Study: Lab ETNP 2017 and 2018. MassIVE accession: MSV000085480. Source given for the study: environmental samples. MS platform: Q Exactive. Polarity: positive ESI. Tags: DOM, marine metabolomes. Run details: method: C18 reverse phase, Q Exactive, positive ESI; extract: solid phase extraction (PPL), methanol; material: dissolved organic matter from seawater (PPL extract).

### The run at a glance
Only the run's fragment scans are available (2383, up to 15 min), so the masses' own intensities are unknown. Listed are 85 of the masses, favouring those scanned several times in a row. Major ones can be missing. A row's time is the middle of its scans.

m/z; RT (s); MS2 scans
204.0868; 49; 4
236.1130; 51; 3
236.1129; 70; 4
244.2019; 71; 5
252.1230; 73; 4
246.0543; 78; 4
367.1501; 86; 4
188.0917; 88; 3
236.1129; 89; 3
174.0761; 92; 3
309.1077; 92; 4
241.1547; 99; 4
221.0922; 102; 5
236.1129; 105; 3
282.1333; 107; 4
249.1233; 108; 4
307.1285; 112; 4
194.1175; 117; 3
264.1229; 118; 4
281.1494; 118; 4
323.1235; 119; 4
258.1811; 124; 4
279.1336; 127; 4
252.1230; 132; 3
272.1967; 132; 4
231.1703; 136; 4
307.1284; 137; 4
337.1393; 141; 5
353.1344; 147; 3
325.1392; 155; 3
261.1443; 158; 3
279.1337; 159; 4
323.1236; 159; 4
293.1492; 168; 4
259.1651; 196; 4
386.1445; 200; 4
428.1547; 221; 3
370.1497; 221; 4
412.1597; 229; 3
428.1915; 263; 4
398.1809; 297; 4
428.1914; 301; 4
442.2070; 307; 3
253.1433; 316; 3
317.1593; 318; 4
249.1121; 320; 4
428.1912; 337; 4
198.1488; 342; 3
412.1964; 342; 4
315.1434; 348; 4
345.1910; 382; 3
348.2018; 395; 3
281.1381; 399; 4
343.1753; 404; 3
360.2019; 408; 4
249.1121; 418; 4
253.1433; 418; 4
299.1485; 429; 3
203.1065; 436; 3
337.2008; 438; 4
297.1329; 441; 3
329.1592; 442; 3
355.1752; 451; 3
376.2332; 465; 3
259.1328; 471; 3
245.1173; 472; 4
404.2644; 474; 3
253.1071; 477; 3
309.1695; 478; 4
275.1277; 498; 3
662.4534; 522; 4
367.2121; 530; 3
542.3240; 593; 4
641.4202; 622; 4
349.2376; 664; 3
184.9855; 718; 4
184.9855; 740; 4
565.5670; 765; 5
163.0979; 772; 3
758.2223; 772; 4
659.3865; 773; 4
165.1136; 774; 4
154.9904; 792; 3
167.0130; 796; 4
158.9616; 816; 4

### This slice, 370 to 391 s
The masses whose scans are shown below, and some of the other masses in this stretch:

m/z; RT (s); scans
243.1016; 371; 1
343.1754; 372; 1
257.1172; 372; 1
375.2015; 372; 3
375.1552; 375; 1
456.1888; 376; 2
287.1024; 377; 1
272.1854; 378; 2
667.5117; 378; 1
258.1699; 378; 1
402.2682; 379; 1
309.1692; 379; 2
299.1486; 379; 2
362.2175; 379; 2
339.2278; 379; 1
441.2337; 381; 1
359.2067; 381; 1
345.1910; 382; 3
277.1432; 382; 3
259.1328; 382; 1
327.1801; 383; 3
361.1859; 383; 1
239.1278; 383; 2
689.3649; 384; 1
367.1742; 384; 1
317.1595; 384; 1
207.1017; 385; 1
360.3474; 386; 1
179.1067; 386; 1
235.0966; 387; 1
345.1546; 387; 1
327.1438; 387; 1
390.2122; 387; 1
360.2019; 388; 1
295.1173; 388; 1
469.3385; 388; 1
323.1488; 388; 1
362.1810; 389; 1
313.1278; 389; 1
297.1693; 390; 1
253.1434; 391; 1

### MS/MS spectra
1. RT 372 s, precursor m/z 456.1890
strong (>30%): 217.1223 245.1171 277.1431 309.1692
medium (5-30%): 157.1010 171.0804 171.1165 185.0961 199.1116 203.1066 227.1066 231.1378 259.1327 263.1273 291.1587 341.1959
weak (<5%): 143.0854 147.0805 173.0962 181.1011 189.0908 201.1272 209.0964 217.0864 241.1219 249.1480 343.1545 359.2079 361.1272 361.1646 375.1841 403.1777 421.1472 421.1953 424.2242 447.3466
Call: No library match. Formula: undetermined. Small ions: 171.1165 C13H15+, 157.1010 C12H13+.

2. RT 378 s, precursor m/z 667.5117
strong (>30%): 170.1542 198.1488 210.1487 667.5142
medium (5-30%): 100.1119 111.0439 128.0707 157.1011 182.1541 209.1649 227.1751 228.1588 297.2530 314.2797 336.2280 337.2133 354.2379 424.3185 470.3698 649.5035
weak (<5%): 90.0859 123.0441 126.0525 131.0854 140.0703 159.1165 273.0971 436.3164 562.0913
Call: Likely formula C35H66N6O6 ([M+H]+, ion C35H67N6O6+).
Annotated peaks: 667.5142 = C35H67N6O6+ (precursor) | 470.3698 = C24H48N5O4+ | 354.2379 = C18H32N3O4+ | 336.2280 = C18H30N3O3+ | 314.2797 = C17H36N3O2+ | 297.2530 = C17H33N2O2+ | 228.1588 = C12H22NO3+ | 227.1751 = C12H23N2O2+ | 210.1487 = C12H20NO2+ | 209.1649 = C12H21N2O+ | 198.1488 = C11H20NO2+ | 182.1541 = C11H20NO+ | 170.1542 = C10H20NO+ | 157.1011 = C12H13+ | 140.0703 = C7H10NO2+ | 128.0707 = C6H10NO2+ | 111.0439 = C6H7O2+ | 100.1119 = C6H14N+

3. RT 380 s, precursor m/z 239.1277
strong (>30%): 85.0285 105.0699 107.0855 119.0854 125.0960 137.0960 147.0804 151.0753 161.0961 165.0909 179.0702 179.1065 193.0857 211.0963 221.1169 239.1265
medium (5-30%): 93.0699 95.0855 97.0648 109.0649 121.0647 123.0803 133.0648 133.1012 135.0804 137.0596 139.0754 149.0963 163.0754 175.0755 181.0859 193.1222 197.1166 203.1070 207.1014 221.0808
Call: Composition C13H19O4+; not identified further.
Annotated peaks: 239.1265 = C13H19O4+ (precursor) | 221.1169 = C13H17O3+ (H2O lost) | 211.0963 = C11H15O4+ (C2H4 lost) | 207.1014 = C12H15O3+ (CH4O lost) | 203.1070 = C13H15O2+ (2 H2O lost) | 197.1166 = C11H17O3+ (C2H2O lost) | 193.1222 = C12H17O2+ (CH2O2 lost) | 193.0857 = C11H13O3+ (C2H6O lost) | 181.0859 = C10H13O3+ (C3H6O lost) | 179.1065 = C11H15O2+ (C2H4O2 lost) | 179.0702 = C10H11O3+ (C3H8O lost) | 175.0755 = C11H11O2+ | 165.0909 = C10H13O2+ (C3H6O2 lost) | 163.0754 = C10H11O2+ (C3H8O2 lost) | 161.0961 = C11H13O+ (C2H6O3 lost) | 151.0753 = C9H11O2+ (C4H8O2 lost) | 149.0963 = C10H13O+ (C3H6O3 lost) | 147.0804 = C10H11O+ (C3H8O3 lost) | 139.0754 = C8H11O2+ | 137.0960 = C9H13O+ | 137.0596 = C8H9O2+ | 135.0804 = C9H11O+ | 133.1012 = C10H13+ | 133.0648 = C9H9O+ | 125.0960 = C8H13O+ | 123.0803 = C8H11O+ | 121.0647 = C8H9O+ | 119.0854 = C9H11+ | 109.0649 = C7H9O+ | 107.0855 = C8H11+ | 105.0699 = C8H9+ | 97.0648 = C6H9O+ | 95.0855 = C7H11+ | 93.0699 = C7H9+ | 85.0285 = C4H5O2+

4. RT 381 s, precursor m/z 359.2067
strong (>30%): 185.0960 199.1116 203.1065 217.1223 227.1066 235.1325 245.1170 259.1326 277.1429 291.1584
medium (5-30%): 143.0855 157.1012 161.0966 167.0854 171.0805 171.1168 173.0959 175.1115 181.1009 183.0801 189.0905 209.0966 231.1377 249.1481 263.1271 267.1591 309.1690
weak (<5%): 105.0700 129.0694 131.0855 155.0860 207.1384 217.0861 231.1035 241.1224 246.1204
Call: Likely formula C18H30O7 ([M+H]+, ion C18H31O7+).
Annotated peaks: 309.1690 = C17H25O5+ | 291.1584 = C17H23O4+ | 277.1429 = C16H21O4+ | 267.1591 = C15H23O4+ (C3H8O3 lost) | 263.1271 = C15H19O4+ | 259.1326 = C16H19O3+ | 249.1481 = C15H21O3+ | 245.1170 = C15H17O3+ | 241.1224 = C16H17O2+ | 231.1377 = C15H19O2+ | 227.1066 = C15H15O2+ | 207.1384 = C13H19O2+ | 189.0905 = C12H13O2+ | 185.0960 = C13H13O+ | 183.0801 = C13H11O+ | 181.1009 = C14H13+ | 175.1115 = C12H15O+ | 173.0959 = C12H13O+ | 171.1168 = C13H15+ | 171.0805 = C12H11O+ | 167.0854 = C13H11+ | 161.0966 = C11H13O+ | 157.1012 = C12H13+ | 155.0860 = C12H11+ | 143.0855 = C11H11+ | 129.0694 = C10H9+

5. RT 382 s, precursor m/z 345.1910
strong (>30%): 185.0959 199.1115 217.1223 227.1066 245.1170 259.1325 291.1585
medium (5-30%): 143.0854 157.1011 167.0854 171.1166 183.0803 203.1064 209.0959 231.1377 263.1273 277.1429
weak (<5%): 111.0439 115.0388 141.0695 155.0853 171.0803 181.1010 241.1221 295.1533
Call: Likely formula C17H28O7 ([M+H]+, ion C17H29O7+).
Annotated peaks: 291.1585 = C17H23O4+ (3 H2O lost) | 277.1429 = C16H21O4+ | 263.1273 = C15H19O4+ | 259.1325 = C16H19O3+ | 245.1170 = C15H17O3+ | 231.1377 = C15H19O2+ | 227.1066 = C15H15O2+ | 217.1223 = C14H17O2+ | 199.1115 = C14H15O+ | 185.0959 = C13H13O+ | 183.0803 = C13H11O+ | 181.1010 = C14H13+ | 171.1166 = C13H15+ | 167.0854 = C13H11+ | 157.1011 = C12H13+ | 143.0854 = C11H11+

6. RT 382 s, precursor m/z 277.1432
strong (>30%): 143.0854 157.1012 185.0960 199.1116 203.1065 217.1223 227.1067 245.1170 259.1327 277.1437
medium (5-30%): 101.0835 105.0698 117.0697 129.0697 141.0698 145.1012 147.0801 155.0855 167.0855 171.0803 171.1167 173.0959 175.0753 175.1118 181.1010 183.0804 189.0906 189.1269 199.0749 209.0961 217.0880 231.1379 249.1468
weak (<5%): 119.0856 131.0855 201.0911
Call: Composition C16H21O4+; not identified further.
Annotated peaks: 277.1437 = C16H21O4+ (precursor) | 259.1327 = C16H19O3+ (H2O lost) | 245.1170 = C15H17O3+ (CH4O lost) | 231.1379 = C15H19O2+ (CH2O2 lost) | 227.1067 = C15H15O2+ | 217.1223 = C14H17O2+ (C2H4O2 lost) | 209.0961 = C15H13O+ | 203.1065 = C13H15O2+ (C3H6O2 lost) | 201.0911 = C13H13O2+ (C3H8O2 lost) | 199.1116 = C14H15O+ (C2H6O3 lost) | 199.0749 = C13H11O2+ | 189.1269 = C13H17O+ (C3H4O3 lost) | 189.0906 = C12H13O2+ (C4H8O2 lost) | 185.0960 = C13H13O+ (C3H8O3 lost) | 183.0804 = C13H11O+ | 181.1010 = C14H13+ | 175.1118 = C12H15O+ | 175.0753 = C11H11O2+ | 173.0959 = C12H13O+ | 171.1167 = C13H15+ | 171.0803 = C12H11O+ | 167.0855 = C13H11+ | 157.1012 = C12H13+ | 155.0855 = C12H11+ | 147.0801 = C10H11O+ | 145.1012 = C11H13+ | 143.0854 = C11H11+ | 141.0698 = C11H9+ | 131.0855 = C10H11+ | 129.0697 = C10H9+ | 119.0856 = C9H11+ | 117.0697 = C9H9+ | 105.0698 = C8H9+

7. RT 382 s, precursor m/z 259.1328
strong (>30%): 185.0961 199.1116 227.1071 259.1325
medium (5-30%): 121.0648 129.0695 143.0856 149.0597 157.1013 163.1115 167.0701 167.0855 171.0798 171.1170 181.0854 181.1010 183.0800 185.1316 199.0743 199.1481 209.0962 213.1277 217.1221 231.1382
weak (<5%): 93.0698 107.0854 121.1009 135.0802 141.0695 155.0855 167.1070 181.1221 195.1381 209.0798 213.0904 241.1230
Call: Composition C16H19O3+; not identified further.
Annotated peaks: 259.1325 = C16H19O3+ (precursor) | 241.1230 = C16H17O2+ (H2O lost) | 231.1382 = C15H19O2+ (CO lost) | 227.1071 = C15H15O2+ (CH4O lost) | 217.1221 = C14H17O2+ (C2H2O lost) | 213.1277 = C15H17O+ (CH2O2 lost) | 213.0904 = C14H13O2+ (C2H6O lost) | 209.0962 = C15H13O+ | 199.1116 = C14H15O+ (C2H4O2 lost) | 199.0743 = C13H11O2+ (C3H8O lost) | 185.1316 = C14H17+ (C2H2O3 lost) | 185.0961 = C13H13O+ (C3H6O2 lost) | 183.0800 = C13H11O+ (C3H8O2 lost) | 181.1010 = C14H13+ (C2H6O3 lost) | 181.0854 = C10H13O3+ (C6H6 lost) | 171.1170 = C13H15+ (C3H4O3 lost) | 171.0798 = C12H11O+ (C4H8O2 lost) | 167.0855 = C13H11+ (C3H8O3 lost) | 167.0701 = C9H11O3+ (C7H8 lost) | 163.1115 = C11H15O+ (C5H4O2 lost) | 157.1013 = C12H13+ | 155.0855 = C12H11+ | 149.0597 = C9H9O2+ | 143.0856 = C11H11+ | 141.0695 = C11H9+ | 129.0695 = C10H9+ | 121.1009 = C9H13+ | 121.0648 = C8H9O+ | 93.0698 = C7H9+

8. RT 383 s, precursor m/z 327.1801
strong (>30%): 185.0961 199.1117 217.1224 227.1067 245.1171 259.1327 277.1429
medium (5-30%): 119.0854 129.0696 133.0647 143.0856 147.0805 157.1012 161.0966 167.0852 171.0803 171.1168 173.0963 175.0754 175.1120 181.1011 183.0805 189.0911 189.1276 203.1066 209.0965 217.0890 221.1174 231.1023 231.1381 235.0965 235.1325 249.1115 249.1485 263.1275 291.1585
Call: Appears at about the same time as scan 5, and together they fit one molecule, C17H28O7, as [M+H]+ there and [M+H-H2O]+ here. So this ion is probably C17H27O6+.
Annotated peaks: 291.1585 = C17H23O4+ (2 H2O lost) | 277.1429 = C16H21O4+ | 263.1275 = C15H19O4+ | 259.1327 = C16H19O3+ | 249.1485 = C15H21O3+ (C2H6O3 lost) | 249.1115 = C14H17O4+ | 245.1171 = C15H17O3+ | 235.1325 = C14H19O3+ (C3H8O3 lost) | 231.1381 = C15H19O2+ | 231.1023 = C14H15O3+ | 227.1067 = C15H15O2+ | 221.1174 = C13H17O3+ | 217.1224 = C14H17O2+ | 209.0965 = C15H13O+ | 199.1117 = C14H15O+ | 189.1276 = C13H17O+ | 181.1011 = C14H13+ | 175.1120 = C12H15O+ | 175.0754 = C11H11O2+ | 173.0963 = C12H13O+ | 171.1168 = C13H15+ | 171.0803 = C12H11O+ | 167.0852 = C13H11+ | 161.0966 = C11H13O+ | 157.1012 = C12H13+ | 147.0805 = C10H11O+ | 143.0856 = C11H11+ | 133.0647 = C9H9O+ | 129.0696 = C10H9+ | 119.0854 = C9H11+

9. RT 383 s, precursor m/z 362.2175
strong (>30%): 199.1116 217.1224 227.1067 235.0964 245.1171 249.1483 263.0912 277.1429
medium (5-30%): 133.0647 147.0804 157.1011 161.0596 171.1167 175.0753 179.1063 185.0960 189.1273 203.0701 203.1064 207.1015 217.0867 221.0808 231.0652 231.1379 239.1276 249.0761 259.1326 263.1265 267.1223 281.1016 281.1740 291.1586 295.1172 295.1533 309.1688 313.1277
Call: Comes out with scan 5, and together they fit one molecule, C17H28O7, as [M+H]+ there and [M+NH4]+ here. [M+NH4]+ of C17H28O7; a weak lead is Xylaric acid C, COCC1(O)CCC(C(C)C)C(C=C(CO)C(=O)O)C1C(=O)OC or something close to it.
Possible structures for C17H28O7 [M+NH4]+ (probability): 0.10 Xylaric acid C, COCC1(O)CCC(C(C)C)C(C=C(CO)C(=O)O)C1C(=O)OC | 0.90 not listed
Annotated peaks: 309.1688 = C17H25O5+ (2 H2O + NH3 lost) | 295.1533 = C16H23O5+ | 291.1586 = C17H23O4+ | 281.1740 = C16H25O4+ | 277.1429 = C16H21O4+ | 267.1223 = C14H19O5+ | 259.1326 = C16H19O3+ | 249.1483 = C15H21O3+ | 245.1171 = C15H17O3+ | 231.1379 = C15H19O2+ | 217.1224 = C14H17O2+ | 199.1116 = C14H15O+ | 189.1273 = C13H17O+ | 185.0960 = C13H13O+ | 179.1063 = C11H15O2+ | 175.0753 = C11H11O2+ | 171.1167 = C13H15+ | 161.0596 = C10H9O2+ | 157.1011 = C12H13+ | 147.0804 = C10H11O+ | 133.0647 = C9H9O+

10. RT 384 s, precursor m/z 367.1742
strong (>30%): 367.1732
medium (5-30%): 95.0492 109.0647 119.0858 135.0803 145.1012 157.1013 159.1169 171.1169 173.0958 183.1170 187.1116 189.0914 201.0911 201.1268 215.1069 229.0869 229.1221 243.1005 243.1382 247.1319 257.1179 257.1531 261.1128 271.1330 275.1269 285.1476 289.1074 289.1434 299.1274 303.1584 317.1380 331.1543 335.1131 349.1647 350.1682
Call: Appears at about the same time as scan 9, and the two masses fit one molecule, C17H28O7, as [M+NH4]+ there and [M+Na]+ here. Going by this scan only: Composition C19H27O7+; not identified further.
Annotated peaks: 367.1732 = C19H27O7+ (precursor) | 349.1647 = C19H25O6+ (H2O lost) | 331.1543 = C19H23O5+ (2 H2O lost) | 317.1380 = C18H21O5+ | 303.1584 = C18H23O4+ (CH2O2 + H2O lost) | 299.1274 = C18H19O4+ | 289.1434 = C17H21O4+ (C2H6O3 lost) | 289.1074 = C16H17O5+ | 285.1476 = C18H21O3+ | 275.1269 = C16H19O4+ (C3H8O3 lost) | 271.1330 = C17H19O3+ | 261.1128 = C15H17O4+ | 257.1531 = C17H21O2+ | 257.1179 = C16H17O3+ | 247.1319 = C15H19O3+ | 243.1382 = C16H19O2+ | 229.1221 = C15H17O2+ | 215.1069 = C14H15O2+ | 201.1268 = C14H17O+ | 201.0911 = C13H13O2+ | 189.0914 = C12H13O2+ | 187.1116 = C13H15O+ | 183.1170 = C14H15+ | 173.0958 = C12H13O+ | 171.1169 = C13H15+ | 159.1169 = C12H15+ | 157.1013 = C12H13+ | 145.1012 = C11H13+ | 135.0803 = C9H11O+ | 119.0858 = C9H11+ | 109.0647 = C7H9O+ | 95.0492 = C6H7O+

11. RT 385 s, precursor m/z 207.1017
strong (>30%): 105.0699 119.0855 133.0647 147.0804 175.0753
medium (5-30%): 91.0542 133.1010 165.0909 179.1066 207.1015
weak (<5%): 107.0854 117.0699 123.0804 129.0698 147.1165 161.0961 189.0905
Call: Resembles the [M+H]+ spectrum of 5-Methylmellein (Cc1ccc(O)c2c1CC(C)OC2=O, m/z 193.0859); the precursor differs by +CH2. That gives C12H14O3 ([M+H]+). Treat the relationship as a lead only.
Annotated peaks: 207.1015 = C12H15O3+ (precursor) | 189.0905 = C12H13O2+ (H2O lost) | 179.1066 = C11H15O2+ (CO lost) | 175.0753 = C11H11O2+ (CH4O lost) | 165.0909 = C10H13O2+ (C2H2O lost) | 161.0961 = C11H13O+ (CH2O2 lost) | 147.0804 = C10H11O+ (C2H4O2 lost) | 133.1010 = C10H13+ (C2H2O3 lost) | 129.0698 = C10H9+ (C2H6O3 lost) | 123.0804 = C8H11O+ (C4H4O2 lost) | 119.0855 = C9H11+ (C3H4O3 lost) | 117.0699 = C9H9+ (C3H6O3 lost) | 105.0699 = C8H9+ | 91.0542 = C7H7+

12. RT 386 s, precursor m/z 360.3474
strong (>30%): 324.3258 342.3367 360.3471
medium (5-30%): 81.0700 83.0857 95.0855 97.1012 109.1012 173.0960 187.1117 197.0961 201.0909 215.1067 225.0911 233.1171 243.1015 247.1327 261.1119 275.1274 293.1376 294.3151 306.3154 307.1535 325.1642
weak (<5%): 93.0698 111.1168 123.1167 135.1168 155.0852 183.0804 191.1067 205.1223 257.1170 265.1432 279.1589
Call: Likely formula C21H45NO3 ([M+H]+, ion C21H46NO3+).
Annotated peaks: 360.3471 = C21H46NO3+ (precursor) | 342.3367 = C21H44NO2+ (H2O lost) | 324.3258 = C21H42NO+ (2 H2O lost) | 306.3154 = C21H40N+ (3 H2O lost) | 294.3151 = C20H40N+ | 123.1167 = C9H15+ | 109.1012 = C8H13+ | 97.1012 = C7H13+ | 95.0855 = C7H11+ | 83.0857 = C6H11+ | 81.0700 = C6H9+

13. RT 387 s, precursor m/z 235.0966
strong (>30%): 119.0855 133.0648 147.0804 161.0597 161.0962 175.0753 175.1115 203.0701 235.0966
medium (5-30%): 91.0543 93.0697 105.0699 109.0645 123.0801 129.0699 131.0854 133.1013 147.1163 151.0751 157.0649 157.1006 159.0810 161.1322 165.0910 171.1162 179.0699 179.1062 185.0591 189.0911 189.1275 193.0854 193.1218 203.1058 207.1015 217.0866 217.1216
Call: Composition C13H15O4+; not identified further.
Annotated peaks: 235.0966 = C13H15O4+ (precursor) | 217.0866 = C13H13O3+ (H2O lost) | 207.1015 = C12H15O3+ (CO lost) | 203.0701 = C12H11O3+ (CH4O lost) | 193.0854 = C11H13O3+ (C2H2O lost) | 189.0911 = C12H13O2+ (CH2O2 lost) | 185.0591 = C12H9O2+ | 179.1062 = C11H15O2+ (C2O2 lost) | 179.0699 = C10H11O3+ (C3H4O lost) | 175.0753 = C11H11O2+ (C2H4O2 lost) | 165.0910 = C10H13O2+ (C3H2O2 lost) | 161.0962 = C11H13O+ (C2H2O3 lost) | 161.0597 = C10H9O2+ (C3H6O2 lost) | 159.0810 = C11H11O+ (C2H4O3 lost) | 157.1006 = C12H13+ (CH2O4 lost) | 157.0649 = C11H9O+ (C2H6O3 lost) | 151.0751 = C9H11O2+ (C4H4O2 lost) | 147.1163 = C11H15+ (C2O4 lost) | 147.0804 = C10H11O+ (C3H4O3 lost) | 133.1013 = C10H13+ | 133.0648 = C9H9O+ | 131.0854 = C10H11+ | 129.0699 = C10H9+ | 123.0801 = C8H11O+ | 119.0855 = C9H11+ | 109.0645 = C7H9O+ | 105.0699 = C8H9+ | 93.0697 = C7H9+ | 91.0543 = C7H7+

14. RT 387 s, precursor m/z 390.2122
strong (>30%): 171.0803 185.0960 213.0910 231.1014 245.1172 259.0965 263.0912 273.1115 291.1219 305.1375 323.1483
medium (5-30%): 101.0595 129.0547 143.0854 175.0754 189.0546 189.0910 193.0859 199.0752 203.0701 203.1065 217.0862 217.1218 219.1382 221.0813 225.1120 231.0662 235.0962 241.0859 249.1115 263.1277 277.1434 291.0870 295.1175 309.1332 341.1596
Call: Likely formula C18H28O8 ([M+NH4]+, ion C18H32NO8+).
Annotated peaks: 341.1596 = C17H25O7+ | 323.1483 = C17H23O6+ | 309.1332 = C16H21O6+ | 305.1375 = C17H21O5+ | 295.1175 = C15H19O6+ | 291.1219 = C16H19O5+ | 277.1434 = C16H21O4+ | 273.1115 = C16H17O4+ | 263.1277 = C15H19O4+ | 259.0965 = C15H15O4+ | 245.1172 = C15H17O3+ | 225.1120 = C12H17O4+ | 213.0910 = C14H13O2+ | 203.1065 = C13H15O2+ | 203.0701 = C12H11O3+ | 199.0752 = C13H11O2+ | 193.0859 = C11H13O3+ | 189.0910 = C12H13O2+ | 189.0546 = C11H9O3+ | 185.0960 = C13H13O+ | 175.0754 = C11H11O2+ | 171.0803 = C12H11O+ | 143.0854 = C11H11+ | 129.0547 = C6H9O3+ | 101.0595 = C5H9O2+

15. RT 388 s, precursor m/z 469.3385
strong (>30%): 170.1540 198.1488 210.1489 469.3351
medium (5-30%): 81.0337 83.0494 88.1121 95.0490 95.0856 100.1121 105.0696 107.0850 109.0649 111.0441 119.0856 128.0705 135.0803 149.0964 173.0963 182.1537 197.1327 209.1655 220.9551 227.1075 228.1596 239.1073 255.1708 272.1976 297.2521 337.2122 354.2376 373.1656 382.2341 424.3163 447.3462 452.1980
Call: Likely formula C24H44N4O5 ([M+H]+, ion C24H45N4O5+).
Annotated peaks: 469.3351 = C24H45N4O5+ (precursor) | 424.3163 = C23H42N3O4+ (CH3NO lost) | 382.2341 = C19H32N3O5+ (C5H13N lost) | 354.2376 = C18H32N3O4+ | 337.2122 = C18H29N2O4+ | 272.1976 = C13H26N3O3+ | 255.1708 = C13H23N2O3+ | 239.1073 = C16H15O2+ | 228.1596 = C12H22NO3+ | 227.1075 = C15H15O2+ | 210.1489 = C12H20NO2+ | 209.1655 = C12H21N2O+ | 198.1488 = C11H20NO2+ | 197.1327 = C15H17+ | 182.1537 = C11H20NO+ | 173.0963 = C12H13O+ | 170.1540 = C10H20NO+ | 149.0964 = C10H13O+ | 135.0803 = C9H11O+ | 128.0705 = C6H10NO2+ | 119.0856 = C9H11+ | 111.0441 = C6H7O2+ | 109.0649 = C7H9O+ | 107.0850 = C8H11+ | 105.0696 = C8H9+ | 100.1121 = C6H14N+ | 95.0856 = C7H11+ | 95.0490 = C6H7O+ | 88.1121 = C5H14N+ | 83.0494 = C5H7O+ | 81.0337 = C5H5O+

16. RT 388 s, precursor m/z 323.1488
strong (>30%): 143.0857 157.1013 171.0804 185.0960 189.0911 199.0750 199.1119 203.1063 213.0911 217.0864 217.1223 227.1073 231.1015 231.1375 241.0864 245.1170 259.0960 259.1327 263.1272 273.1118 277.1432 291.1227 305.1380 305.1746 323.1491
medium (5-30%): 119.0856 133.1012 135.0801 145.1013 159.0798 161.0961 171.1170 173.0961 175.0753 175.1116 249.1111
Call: Composition C17H23O6+; not identified further.
Annotated peaks: 323.1491 = C17H23O6+ (precursor) | 305.1380 = C17H21O5+ (H2O lost) | 291.1227 = C16H19O5+ (CH4O lost) | 277.1432 = C16H21O4+ (CH2O2 lost) | 273.1118 = C16H17O4+ | 263.1272 = C15H19O4+ (C2H4O2 lost) | 259.1327 = C16H19O3+ (CH2O2 + H2O lost) | 259.0960 = C15H15O4+ | 249.1111 = C14H17O4+ (C3H6O2 lost) | 245.1170 = C15H17O3+ (C2H6O3 lost) | 241.0864 = C15H13O3+ | 231.1375 = C15H19O2+ (C2H4O4 lost) | 231.1015 = C14H15O3+ (C3H8O3 lost) | 227.1073 = C15H15O2+ | 217.1223 = C14H17O2+ | 217.0864 = C13H13O3+ | 213.0911 = C14H13O2+ | 203.1063 = C13H15O2+ | 199.1119 = C14H15O+ | 189.0911 = C12H13O2+ | 185.0960 = C13H13O+ | 175.1116 = C12H15O+ | 175.0753 = C11H11O2+ | 173.0961 = C12H13O+ | 171.1170 = C13H15+ | 171.0804 = C12H11O+ | 161.0961 = C11H13O+ | 159.0798 = C11H11O+ | 157.1013 = C12H13+ | 145.1013 = C11H13+ | 143.0857 = C11H11+ | 135.0801 = C9H11O+ | 133.1012 = C10H13+ | 119.0856 = C9H11+

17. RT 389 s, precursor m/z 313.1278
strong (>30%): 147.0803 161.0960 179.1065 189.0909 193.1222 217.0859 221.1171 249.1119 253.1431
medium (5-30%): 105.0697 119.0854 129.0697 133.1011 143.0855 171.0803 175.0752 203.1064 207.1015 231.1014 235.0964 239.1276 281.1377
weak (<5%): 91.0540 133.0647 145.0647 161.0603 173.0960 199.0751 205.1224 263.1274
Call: Likely formula C15H20O7 ([M+H]+, ion C15H21O7+).
Annotated peaks: 249.1119 = C14H17O4+ (CH2O2 + H2O lost) | 239.1276 = C13H19O4+ (C2H2O3 lost) | 235.0964 = C13H15O4+ (C2H6O3 lost) | 231.1014 = C14H15O3+ | 221.1171 = C13H17O3+ (C2H4O4 lost) | 217.0859 = C13H13O3+ | 207.1015 = C12H15O3+ | 203.1064 = C13H15O2+ | 193.1222 = C12H17O2+ | 189.0909 = C12H13O2+ | 179.1065 = C11H15O2+ | 175.0752 = C11H11O2+ | 171.0803 = C12H11O+ | 161.0960 = C11H13O+ | 147.0803 = C10H11O+ | 143.0855 = C11H11+ | 133.1011 = C10H13+ | 129.0697 = C10H9+ | 119.0854 = C9H11+ | 105.0697 = C8H9+

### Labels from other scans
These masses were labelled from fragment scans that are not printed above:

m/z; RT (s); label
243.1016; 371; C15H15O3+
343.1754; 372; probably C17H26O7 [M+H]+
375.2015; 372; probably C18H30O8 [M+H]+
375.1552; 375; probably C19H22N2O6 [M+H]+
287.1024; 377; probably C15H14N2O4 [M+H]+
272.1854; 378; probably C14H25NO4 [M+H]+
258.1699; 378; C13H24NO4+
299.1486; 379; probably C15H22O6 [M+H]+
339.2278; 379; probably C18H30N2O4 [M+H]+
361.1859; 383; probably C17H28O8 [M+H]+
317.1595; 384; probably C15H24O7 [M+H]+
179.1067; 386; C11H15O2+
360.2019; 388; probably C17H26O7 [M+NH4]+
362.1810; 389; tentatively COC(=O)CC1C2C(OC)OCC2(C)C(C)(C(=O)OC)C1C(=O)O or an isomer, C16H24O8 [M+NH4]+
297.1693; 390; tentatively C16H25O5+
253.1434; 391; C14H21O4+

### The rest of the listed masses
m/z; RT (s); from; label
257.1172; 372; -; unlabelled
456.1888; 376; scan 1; unlabelled
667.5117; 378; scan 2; probably C35H66N6O6 [M+H]+
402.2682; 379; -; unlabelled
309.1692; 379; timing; probably [M+H-2H2O]+ of the molecule that gives 362.2175 (tentatively Xylaric acid C or an isomer)
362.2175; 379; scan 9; tentatively Xylaric acid C or an isomer, C17H28O7 [M+NH4]+
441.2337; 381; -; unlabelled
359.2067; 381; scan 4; probably C18H30O7 [M+H]+
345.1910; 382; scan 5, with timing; probably [M+H]+ of the molecule that gives 362.2175 (tentatively Xylaric acid C or an isomer)
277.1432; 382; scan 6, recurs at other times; C16H21O4+ (perhaps background, or a peak's tail)
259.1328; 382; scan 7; C16H19O3+
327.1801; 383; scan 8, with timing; probably [M+H-H2O]+ of the molecule that gives 362.2175 (tentatively Xylaric acid C or an isomer)
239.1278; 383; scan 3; C13H19O4+
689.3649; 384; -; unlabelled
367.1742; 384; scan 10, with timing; C19H27O7+, though it may just be [M+Na]+ of the molecule that gives 362.2175 (tentatively Xylaric acid C or an isomer)
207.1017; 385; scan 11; probably C12H14O3 [M+H]+
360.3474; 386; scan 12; probably C21H45NO3 [M+H]+
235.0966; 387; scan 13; C13H15O4+
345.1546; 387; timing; probably [M+H]+ of the molecule that gives 362.1810 (C16H24O8)
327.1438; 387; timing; probably [M+H-H2O]+ of the molecule that gives 362.1810 (C16H24O8)
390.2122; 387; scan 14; probably C18H28O8 [M+NH4]+
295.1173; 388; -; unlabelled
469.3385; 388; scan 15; probably C24H44N4O5 [M+H]+
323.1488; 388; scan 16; C17H23O6+
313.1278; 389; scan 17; probably C15H20O7 [M+H]+

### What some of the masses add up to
- At 379 s, 4 masses probably come from one molecule, tentatively Xylaric acid C or an isomer (C17H28O7): 362.2175 [M+NH4]+, 345.1910 [M+H]+, 327.1801 [M+H-H2O]+ and 309.1692 [M+H-2H2O]+.
- At 389 s, 3 masses probably come from one molecule, tentatively COC(=O)CC1C2C(OC)OCC2(C)C(C)(C(=O)OC)C1C(=O)O or an isomer (C16H24O8): 362.1810 [M+NH4]+, 345.1546 [M+H]+ and 327.1438 [M+H-H2O]+.